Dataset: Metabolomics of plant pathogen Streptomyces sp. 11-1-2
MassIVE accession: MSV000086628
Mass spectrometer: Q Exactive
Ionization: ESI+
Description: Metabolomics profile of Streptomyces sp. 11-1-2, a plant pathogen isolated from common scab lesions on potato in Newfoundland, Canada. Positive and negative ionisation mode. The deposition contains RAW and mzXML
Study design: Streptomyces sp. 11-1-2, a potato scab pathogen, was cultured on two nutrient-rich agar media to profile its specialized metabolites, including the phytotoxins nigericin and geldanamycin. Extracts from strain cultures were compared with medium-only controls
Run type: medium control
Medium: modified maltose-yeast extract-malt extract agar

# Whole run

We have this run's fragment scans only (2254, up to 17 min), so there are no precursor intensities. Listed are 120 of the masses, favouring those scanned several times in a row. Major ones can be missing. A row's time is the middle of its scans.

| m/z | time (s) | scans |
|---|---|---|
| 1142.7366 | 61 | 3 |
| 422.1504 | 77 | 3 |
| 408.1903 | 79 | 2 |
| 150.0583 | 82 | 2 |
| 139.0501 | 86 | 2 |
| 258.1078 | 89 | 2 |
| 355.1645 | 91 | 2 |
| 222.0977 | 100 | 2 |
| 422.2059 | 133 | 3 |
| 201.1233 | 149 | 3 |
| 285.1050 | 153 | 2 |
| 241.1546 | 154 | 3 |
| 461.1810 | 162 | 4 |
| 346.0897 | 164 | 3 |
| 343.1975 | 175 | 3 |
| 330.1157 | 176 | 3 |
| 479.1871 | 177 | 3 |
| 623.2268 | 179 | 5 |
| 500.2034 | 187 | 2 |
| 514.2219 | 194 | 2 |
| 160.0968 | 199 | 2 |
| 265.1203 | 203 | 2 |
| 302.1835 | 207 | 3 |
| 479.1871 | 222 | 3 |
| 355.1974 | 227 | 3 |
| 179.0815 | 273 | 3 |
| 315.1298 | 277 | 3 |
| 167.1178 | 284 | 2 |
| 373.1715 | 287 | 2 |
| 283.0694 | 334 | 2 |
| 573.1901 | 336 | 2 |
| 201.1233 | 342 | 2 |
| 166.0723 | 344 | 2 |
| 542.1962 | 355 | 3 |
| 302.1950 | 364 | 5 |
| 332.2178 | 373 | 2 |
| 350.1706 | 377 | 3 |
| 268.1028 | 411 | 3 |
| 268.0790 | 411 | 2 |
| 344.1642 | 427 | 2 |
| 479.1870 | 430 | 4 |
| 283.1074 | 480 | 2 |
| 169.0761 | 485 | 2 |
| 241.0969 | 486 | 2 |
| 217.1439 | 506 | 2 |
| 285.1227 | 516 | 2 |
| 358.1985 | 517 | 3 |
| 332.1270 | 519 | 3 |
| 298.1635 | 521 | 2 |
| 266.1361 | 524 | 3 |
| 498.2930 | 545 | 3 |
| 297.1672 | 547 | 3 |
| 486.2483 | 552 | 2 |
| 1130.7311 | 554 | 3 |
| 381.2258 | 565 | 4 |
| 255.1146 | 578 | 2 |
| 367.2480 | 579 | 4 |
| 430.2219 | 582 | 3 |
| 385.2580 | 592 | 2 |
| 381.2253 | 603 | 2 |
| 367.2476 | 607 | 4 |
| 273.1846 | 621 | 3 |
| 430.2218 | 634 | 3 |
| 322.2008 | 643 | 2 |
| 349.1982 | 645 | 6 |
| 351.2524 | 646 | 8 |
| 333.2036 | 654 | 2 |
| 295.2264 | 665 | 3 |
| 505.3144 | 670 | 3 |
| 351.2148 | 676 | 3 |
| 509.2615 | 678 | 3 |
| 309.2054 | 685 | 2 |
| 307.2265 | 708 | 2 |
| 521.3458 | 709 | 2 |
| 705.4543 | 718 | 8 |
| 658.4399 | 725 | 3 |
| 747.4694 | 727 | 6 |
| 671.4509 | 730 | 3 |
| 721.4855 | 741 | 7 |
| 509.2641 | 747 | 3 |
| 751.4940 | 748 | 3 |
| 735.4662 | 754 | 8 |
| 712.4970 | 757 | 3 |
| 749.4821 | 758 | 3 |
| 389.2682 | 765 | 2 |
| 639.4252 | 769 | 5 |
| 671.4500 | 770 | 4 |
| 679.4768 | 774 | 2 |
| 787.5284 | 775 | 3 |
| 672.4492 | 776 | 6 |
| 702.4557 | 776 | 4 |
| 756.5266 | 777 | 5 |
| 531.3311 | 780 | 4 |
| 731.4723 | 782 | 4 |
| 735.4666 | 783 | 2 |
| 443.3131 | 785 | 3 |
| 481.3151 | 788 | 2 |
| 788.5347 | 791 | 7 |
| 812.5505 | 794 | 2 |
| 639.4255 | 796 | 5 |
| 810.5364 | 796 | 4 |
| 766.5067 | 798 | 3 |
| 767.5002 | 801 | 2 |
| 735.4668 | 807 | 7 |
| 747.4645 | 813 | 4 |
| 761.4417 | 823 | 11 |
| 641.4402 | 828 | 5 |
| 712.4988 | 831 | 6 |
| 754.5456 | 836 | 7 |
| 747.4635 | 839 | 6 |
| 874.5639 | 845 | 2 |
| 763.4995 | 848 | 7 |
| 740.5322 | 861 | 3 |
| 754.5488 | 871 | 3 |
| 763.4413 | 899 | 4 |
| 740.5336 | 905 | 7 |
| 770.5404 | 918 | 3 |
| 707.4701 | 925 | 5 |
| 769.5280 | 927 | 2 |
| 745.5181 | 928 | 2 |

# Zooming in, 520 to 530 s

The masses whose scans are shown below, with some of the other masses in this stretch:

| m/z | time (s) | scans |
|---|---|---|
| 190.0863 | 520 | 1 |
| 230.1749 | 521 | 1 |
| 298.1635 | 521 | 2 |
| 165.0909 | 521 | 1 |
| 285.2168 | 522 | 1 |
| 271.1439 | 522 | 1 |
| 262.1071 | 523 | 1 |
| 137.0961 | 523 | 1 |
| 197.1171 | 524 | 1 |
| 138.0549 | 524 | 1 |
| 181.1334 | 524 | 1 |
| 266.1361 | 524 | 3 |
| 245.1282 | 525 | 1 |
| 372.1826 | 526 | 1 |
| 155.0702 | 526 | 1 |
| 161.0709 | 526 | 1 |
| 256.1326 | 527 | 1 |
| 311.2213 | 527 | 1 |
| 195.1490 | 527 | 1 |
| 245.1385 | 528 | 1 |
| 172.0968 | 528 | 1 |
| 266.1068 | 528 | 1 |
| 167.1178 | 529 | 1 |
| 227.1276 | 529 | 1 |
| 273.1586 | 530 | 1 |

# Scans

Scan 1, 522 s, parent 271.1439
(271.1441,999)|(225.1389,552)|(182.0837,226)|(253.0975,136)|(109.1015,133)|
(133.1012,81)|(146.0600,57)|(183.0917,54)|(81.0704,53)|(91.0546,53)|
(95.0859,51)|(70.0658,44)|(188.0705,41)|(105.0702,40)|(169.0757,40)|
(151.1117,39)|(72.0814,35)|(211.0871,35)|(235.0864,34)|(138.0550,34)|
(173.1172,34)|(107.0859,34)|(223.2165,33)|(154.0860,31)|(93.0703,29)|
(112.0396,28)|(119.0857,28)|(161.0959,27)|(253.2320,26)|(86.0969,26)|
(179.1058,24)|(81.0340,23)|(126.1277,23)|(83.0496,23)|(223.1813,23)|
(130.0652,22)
C16H19N2O2+; most likely C16H18N2O2 as [M+H]+. No structure assigned. Estimated probability 0.73.
Peak assignments:
  271.1441 C16H19N2O2+ precursor
  225.1389 C15H17N2+
  211.0871 C13H11N2O+
  188.0705 C11H10NO2+
  183.0917 C12H11N2+
  182.0837 C12H10N2+•
  169.0757 C11H9N2+
  161.0959 C11H13O+
  154.0860 C8H12NO2+
  151.1117 C10H15O+
  146.0600 C9H8NO+
  138.0550 C7H8NO2+
  133.1012 C10H13+
  119.0857 C9H11+
  112.0396 C5H6NO2+
  109.1015 C8H13+
  107.0859 C8H11+
  105.0702 C8H9+
  95.0859 C7H11+
  93.0703 C7H9+
  91.0546 C7H7+
  86.0969 C5H12N+
  83.0496 C5H7O+
  81.0704 C6H9+
  81.0340 C5H5O+
  72.0814 C4H10N+
  70.0658 C4H8N+

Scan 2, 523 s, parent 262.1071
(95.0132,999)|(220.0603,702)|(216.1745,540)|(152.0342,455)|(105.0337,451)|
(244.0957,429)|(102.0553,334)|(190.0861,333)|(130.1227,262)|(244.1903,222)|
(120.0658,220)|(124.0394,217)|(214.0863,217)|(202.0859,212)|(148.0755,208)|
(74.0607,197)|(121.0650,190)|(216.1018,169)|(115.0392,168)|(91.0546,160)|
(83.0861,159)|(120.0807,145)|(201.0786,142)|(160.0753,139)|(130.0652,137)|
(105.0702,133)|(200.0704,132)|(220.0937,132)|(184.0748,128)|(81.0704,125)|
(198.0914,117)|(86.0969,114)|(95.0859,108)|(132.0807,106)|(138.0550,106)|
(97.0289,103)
Mass differences fit C3H6 to 220.0603, CH2O2 to 216.1018, C2H4O2 to 202.0859, C5H8O4 to 130.0652. Small ions: 148.0755 C9H10NO+, 138.0550 C7H8NO2+, 132.0807 C9H10N+, 130.0652 C9H8N+, 124.0394 C6H6NO2+, 121.0650 C8H9O+, 120.0807 C8H10N+, 120.0658 C4H10NO3+, 115.0392 C5H7O3+, 105.0702 C8H9+, 102.0553 C4H8NO2+, 97.0289 C5H5O2+, 95.0859 C7H11+, 95.0132 C5H3O2+, 91.0546 C7H7+, 86.0969 C5H12N+, 83.0861 C6H11+, 81.0704 C6H9+.

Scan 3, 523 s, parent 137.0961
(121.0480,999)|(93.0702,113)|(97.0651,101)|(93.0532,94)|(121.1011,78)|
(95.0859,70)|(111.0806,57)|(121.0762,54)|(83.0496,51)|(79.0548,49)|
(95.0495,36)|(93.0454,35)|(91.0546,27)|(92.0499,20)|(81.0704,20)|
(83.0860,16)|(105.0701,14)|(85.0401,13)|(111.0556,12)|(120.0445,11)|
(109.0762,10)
The ion is C9H13O+. Much of the strong signal is not assigned to this ion.

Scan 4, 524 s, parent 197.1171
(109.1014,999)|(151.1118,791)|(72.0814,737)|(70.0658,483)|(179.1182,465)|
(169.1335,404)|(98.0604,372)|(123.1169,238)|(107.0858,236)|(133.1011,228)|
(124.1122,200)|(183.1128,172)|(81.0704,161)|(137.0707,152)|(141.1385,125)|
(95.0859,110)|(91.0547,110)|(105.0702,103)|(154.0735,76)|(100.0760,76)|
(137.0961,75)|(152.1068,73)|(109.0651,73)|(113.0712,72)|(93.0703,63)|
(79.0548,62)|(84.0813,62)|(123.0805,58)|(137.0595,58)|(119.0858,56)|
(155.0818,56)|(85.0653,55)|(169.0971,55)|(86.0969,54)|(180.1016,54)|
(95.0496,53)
Mass differences fit CH2O2 to 151.1118, CH2O2 + H2O to 133.1011, C2H2O3 to 123.1169. Small ions: 169.0971 C8H13N2O2+, 155.0818 C7H11N2O2+, 152.1068 C9H14NO+, 151.1118 C10H15O+, 137.0961 C9H13O+, 137.0707 C7H9N2O+, 133.1011 C10H13+, 124.1122 C8H14N+, 123.1169 C9H15+, 123.0805 C8H11O+, 119.0858 C9H11+, 109.1014 C8H13+, 109.0651 C7H9O+, 107.0858 C8H11+, 105.0702 C8H9+, 95.0859 C7H11+, 95.0496 C6H7O+, 93.0703 C7H9+, 91.0547 C7H7+, 86.0969 C5H12N+, 85.0653 C5H9O+, 81.0704 C6H9+, 79.0548 C6H7+.

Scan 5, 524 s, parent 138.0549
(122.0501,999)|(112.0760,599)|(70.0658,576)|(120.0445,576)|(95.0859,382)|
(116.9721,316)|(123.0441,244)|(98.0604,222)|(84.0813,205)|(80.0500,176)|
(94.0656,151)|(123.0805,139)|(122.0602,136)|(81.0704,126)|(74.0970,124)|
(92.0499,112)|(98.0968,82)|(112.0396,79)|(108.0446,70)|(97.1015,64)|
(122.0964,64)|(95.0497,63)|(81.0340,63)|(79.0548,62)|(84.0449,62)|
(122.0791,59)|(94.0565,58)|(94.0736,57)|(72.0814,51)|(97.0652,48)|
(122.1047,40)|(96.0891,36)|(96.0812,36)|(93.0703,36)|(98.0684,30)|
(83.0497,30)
The ion is C7H8NO2+. Much of the strong signal is not assigned to this ion.

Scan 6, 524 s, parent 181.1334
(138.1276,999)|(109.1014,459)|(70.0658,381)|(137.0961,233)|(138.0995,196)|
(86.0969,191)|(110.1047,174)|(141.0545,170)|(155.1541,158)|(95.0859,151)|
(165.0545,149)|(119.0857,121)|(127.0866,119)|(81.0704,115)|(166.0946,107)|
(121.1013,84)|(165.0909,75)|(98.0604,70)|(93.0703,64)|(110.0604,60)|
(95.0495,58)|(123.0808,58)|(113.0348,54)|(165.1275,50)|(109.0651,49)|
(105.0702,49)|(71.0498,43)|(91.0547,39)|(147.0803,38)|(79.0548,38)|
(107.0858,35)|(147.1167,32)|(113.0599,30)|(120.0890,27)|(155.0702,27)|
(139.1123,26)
Tentative composition C10H17N2O+. Estimated probability 0.78.
Peak assignments:
  138.1276 C9H16N+
  137.0961 C9H13O+
  127.0866 C6H11N2O+
  123.0808 C8H11O+
  121.1013 C9H13+
  119.0857 C9H11+
  110.0604 C6H8NO+
  109.1014 C8H13+
  109.0651 C7H9O+
  105.0702 C8H9+
  98.0604 C5H8NO+
  95.0859 C7H11+
  95.0495 C6H7O+
  93.0703 C7H9+
  86.0969 C5H12N+
  81.0704 C6H9+
  71.0498 C4H7O+
  70.0658 C4H8N+

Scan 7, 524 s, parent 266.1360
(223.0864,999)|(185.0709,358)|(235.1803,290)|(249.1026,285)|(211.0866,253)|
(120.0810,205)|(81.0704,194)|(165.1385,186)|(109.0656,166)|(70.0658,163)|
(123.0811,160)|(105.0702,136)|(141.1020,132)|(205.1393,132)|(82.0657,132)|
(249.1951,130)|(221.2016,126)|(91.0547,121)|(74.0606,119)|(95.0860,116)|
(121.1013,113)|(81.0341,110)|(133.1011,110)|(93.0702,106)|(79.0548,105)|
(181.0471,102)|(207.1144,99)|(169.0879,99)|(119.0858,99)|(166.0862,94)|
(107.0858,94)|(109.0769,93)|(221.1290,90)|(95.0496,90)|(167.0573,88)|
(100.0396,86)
Small ions: 141.1020 C7H13N2O+, 121.1013 C9H13+, 107.0858 C8H11+, 100.0396 C4H6NO2+, 95.0860 C7H11+, 95.0496 C6H7O+, 93.0702 C7H9+, 82.0657 C5H8N+, 81.0704 C6H9+, 81.0341 C5H5O+, 79.0548 C6H7+, 74.0606 C3H8NO+.

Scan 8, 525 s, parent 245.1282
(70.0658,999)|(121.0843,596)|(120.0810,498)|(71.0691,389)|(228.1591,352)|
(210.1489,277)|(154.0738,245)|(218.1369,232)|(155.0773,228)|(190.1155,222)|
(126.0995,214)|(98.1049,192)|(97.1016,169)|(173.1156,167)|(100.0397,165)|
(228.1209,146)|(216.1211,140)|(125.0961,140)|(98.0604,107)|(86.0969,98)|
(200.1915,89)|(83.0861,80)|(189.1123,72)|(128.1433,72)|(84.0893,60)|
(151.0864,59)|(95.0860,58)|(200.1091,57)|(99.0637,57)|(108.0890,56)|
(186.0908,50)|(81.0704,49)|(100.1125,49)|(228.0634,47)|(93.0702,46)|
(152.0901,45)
Tentatively cyclo(L-Phe-D-Pro), O=C1NC(Cc2ccccc2)C(=O)N2CCCC12 or a related isomer (C14H16N2O2, [M+H]+). Much of the strong signal is not assigned to this ion.

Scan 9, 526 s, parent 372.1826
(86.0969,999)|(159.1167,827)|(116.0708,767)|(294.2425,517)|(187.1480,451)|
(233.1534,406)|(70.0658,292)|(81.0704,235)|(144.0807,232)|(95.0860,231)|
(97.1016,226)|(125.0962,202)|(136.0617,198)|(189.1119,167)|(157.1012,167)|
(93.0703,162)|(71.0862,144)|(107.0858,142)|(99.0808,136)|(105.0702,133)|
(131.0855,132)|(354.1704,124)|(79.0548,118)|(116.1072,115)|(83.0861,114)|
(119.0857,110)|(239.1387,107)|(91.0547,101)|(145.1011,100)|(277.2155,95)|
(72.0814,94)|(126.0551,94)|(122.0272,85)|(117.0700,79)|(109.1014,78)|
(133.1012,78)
Tentative formulas, best first: C18H30NO5S+, score 0.71. Top candidate: [M+H]+ of C18H29NO5S. If C18H30NO5S+: assigned product ions: 233.1534 C15H21O2+, 189.1119 C9H17O4+, 187.1480 C14H19+, 159.1167 C12H15+, 157.1012 C12H13+, 145.1011 C11H13+, 144.0807 C10H10N+, 133.1012 C10H13+, 131.0855 C10H11+, 126.0551 C6H8NO2+, 125.0962 C8H13O+, 122.0272 C3H8NO2S+, 119.0857 C9H11+, 117.0700 C9H9+, 116.1072 C6H14NO+, 116.0708 C5H10NO2+, 109.1014 C8H13+, 107.0858 C8H11+, 105.0702 C8H9+, 99.0808 C6H11O+, 97.1016 C7H13+, 95.0860 C7H11+, 93.0703 C7H9+, 91.0547 C7H7+, 86.0969 C5H12N+, 83.0861 C6H11+, 81.0704 C6H9+, 79.0548 C6H7+, 72.0814 C4H10N+, 71.0862 C5H11+, 70.0658 C4H8N+.

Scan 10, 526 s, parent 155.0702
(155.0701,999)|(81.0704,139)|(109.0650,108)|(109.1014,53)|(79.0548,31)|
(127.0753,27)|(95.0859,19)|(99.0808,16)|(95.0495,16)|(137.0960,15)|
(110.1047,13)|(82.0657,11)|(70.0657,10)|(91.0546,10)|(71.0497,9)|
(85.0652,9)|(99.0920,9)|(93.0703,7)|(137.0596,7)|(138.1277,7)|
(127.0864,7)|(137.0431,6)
The ion is C8H11O3+. Estimated probability 1.00.
Peak assignments:
  155.0701 C8H11O3+ precursor
  137.0596 C8H9O2+
  127.0753 C7H11O2+
  109.0650 C7H9O+
  99.0808 C6H11O+
  95.0495 C6H7O+
  93.0703 C7H9+
  91.0546 C7H7+
  85.0652 C5H9O+
  81.0704 C6H9+
  79.0548 C6H7+
  71.0497 C4H7O+

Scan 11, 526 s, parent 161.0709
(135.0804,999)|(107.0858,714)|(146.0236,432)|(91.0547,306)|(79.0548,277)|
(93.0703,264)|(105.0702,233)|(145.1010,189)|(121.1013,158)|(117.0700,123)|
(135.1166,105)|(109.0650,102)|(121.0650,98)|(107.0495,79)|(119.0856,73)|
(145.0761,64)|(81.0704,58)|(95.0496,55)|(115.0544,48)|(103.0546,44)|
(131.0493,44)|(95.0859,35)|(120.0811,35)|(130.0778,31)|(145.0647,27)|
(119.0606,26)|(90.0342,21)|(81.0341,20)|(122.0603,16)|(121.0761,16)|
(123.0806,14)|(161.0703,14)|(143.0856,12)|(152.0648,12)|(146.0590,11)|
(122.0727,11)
Tentative composition C9H9N2O+. Much of the strong signal is not assigned to this ion.

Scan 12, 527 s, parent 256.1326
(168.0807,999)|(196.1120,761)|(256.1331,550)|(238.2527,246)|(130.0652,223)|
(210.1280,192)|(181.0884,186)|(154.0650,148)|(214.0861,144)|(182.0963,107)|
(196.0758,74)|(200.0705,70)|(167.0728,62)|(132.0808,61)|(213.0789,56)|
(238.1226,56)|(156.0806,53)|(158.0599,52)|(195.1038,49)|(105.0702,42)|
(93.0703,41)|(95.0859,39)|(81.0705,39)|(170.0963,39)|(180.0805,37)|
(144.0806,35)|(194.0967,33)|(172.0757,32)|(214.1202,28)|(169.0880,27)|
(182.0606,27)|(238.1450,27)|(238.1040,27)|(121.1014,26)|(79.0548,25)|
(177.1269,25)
The ion is C16H18NO2+. Estimated probability 0.99.
Peak assignments:
  256.1331 C16H18NO2+ precursor
  238.1226 C16H16NO+
  214.0861 C13H12NO2+
  210.1280 C15H16N+
  200.0705 C12H10NO2+
  196.1120 C14H14N+
  196.0758 C13H10NO+
  182.0963 C13H12N+
  181.0884 C13H11N+•
  168.0807 C12H10N+
  158.0599 C10H8NO+
  156.0806 C11H10N+
  154.0650 C11H8N+
  132.0808 C9H10N+
  130.0652 C9H8N+
  105.0702 C8H9+
  93.0703 C7H9+

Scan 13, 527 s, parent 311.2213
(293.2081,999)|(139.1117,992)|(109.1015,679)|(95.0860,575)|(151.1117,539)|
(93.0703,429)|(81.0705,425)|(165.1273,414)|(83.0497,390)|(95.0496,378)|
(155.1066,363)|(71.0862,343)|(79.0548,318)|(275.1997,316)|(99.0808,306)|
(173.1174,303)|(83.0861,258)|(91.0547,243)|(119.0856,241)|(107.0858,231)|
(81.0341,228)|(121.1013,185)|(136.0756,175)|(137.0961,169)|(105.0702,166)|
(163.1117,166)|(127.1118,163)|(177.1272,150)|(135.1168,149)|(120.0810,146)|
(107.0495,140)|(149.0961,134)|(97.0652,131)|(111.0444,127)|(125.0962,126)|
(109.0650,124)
Mass differences fit 2 H2O to 275.1997. Small ions: 173.1174 C9H17O3+, 165.1273 C11H17O+, 163.1117 C11H15O+, 155.1066 C9H15O2+, 151.1117 C10H15O+, 149.0961 C10H13O+, 139.1117 C9H15O+, 137.0961 C9H13O+, 135.1168 C10H15+, 127.1118 C8H15O+, 125.0962 C8H13O+, 121.1013 C9H13+, 120.0810 C8H10N+, 119.0856 C9H11+, 111.0444 C6H7O2+, 109.1015 C8H13+, 109.0650 C7H9O+, 107.0858 C8H11+, 107.0495 C7H7O+, 105.0702 C8H9+, 99.0808 C6H11O+, 97.0652 C6H9O+, 95.0860 C7H11+, 95.0496 C6H7O+, 93.0703 C7H9+, 91.0547 C7H7+, 83.0861 C6H11+, 83.0497 C5H7O+, 81.0705 C6H9+, 81.0341 C5H5O+, 79.0548 C6H7+.

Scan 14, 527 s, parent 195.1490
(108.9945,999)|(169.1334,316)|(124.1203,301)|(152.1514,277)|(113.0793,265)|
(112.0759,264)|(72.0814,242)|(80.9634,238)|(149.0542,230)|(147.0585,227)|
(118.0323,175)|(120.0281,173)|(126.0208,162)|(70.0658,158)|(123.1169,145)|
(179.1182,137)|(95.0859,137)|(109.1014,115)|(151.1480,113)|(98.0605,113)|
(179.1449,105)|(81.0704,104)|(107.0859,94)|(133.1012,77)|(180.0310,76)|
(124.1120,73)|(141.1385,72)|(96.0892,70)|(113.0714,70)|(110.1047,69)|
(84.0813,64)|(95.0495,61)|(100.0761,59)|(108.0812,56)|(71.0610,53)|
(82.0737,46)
Tentative composition C11H19N2O+. This ion alone may not settle the call. Much of the strong signal is not assigned to this ion.

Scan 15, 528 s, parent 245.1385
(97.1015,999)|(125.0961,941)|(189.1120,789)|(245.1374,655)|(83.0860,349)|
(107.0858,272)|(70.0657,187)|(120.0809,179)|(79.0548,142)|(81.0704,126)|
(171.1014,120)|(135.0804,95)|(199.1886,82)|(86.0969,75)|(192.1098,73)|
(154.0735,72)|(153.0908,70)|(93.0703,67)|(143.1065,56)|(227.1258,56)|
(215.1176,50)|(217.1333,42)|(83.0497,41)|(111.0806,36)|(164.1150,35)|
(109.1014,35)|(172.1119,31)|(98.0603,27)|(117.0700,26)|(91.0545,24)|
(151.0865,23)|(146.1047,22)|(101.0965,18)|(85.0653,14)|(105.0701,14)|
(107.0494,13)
Mass differences fit C6H10O5 to 83.0860. Small ions: 171.1014 C9H15O3+, 143.1065 C8H15O2+, 125.0961 C8H13O+, 120.0809 C8H10N+, 107.0858 C8H11+, 97.1015 C7H13+, 93.0703 C7H9+, 86.0969 C5H12N+, 83.0860 C6H11+, 81.0704 C6H9+, 79.0548 C6H7+, 70.0657 C4H8N+.

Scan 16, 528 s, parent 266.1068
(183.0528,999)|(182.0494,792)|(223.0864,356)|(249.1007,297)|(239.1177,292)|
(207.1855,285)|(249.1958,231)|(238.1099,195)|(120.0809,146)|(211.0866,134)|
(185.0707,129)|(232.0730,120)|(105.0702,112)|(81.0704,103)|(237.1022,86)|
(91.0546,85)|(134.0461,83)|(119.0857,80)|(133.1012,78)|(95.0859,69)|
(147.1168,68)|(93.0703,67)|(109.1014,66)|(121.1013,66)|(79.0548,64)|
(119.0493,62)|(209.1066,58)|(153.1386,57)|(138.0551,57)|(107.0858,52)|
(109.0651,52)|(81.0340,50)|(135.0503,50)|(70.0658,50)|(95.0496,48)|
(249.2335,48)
Tentative composition C11H16N5OS+. Much of the strong signal is not assigned to this ion.

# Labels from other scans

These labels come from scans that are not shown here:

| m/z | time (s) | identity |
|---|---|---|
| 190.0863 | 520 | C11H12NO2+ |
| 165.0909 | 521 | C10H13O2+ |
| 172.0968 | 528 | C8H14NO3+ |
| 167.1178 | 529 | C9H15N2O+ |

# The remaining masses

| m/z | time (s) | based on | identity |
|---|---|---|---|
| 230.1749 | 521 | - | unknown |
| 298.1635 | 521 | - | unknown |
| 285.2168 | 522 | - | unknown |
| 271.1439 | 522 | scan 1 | probably C16H18N2O2 [M+H]+ |
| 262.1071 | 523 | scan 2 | unknown |
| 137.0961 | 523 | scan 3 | probably C9H13O+ (the spectrum may be mixed) |
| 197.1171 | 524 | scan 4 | unknown |
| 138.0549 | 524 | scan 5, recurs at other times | probably C7H8NO2+ (the spectrum may be mixed) (perhaps background, or a peak's tail) |
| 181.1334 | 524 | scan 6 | tentatively C10H17N2O+ |
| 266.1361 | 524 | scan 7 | unknown |
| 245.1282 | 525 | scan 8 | tentatively cyclo(L-Phe-D-Pro) or an isomer, C14H16N2O2 [M+H]+ (the spectrum may be mixed) |
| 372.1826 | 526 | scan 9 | unknown |
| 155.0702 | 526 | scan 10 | C8H11O3+ |
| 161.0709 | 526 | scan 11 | tentatively C9H9N2O+ (the spectrum may be mixed) |
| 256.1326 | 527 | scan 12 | C16H18NO2+ |
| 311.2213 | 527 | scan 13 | unknown |
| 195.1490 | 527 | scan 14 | tentatively C11H19N2O+ (the spectrum may be mixed) |
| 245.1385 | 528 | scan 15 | unknown |
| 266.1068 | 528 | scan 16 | tentatively C11H16N5OS+ (the spectrum may be mixed) |
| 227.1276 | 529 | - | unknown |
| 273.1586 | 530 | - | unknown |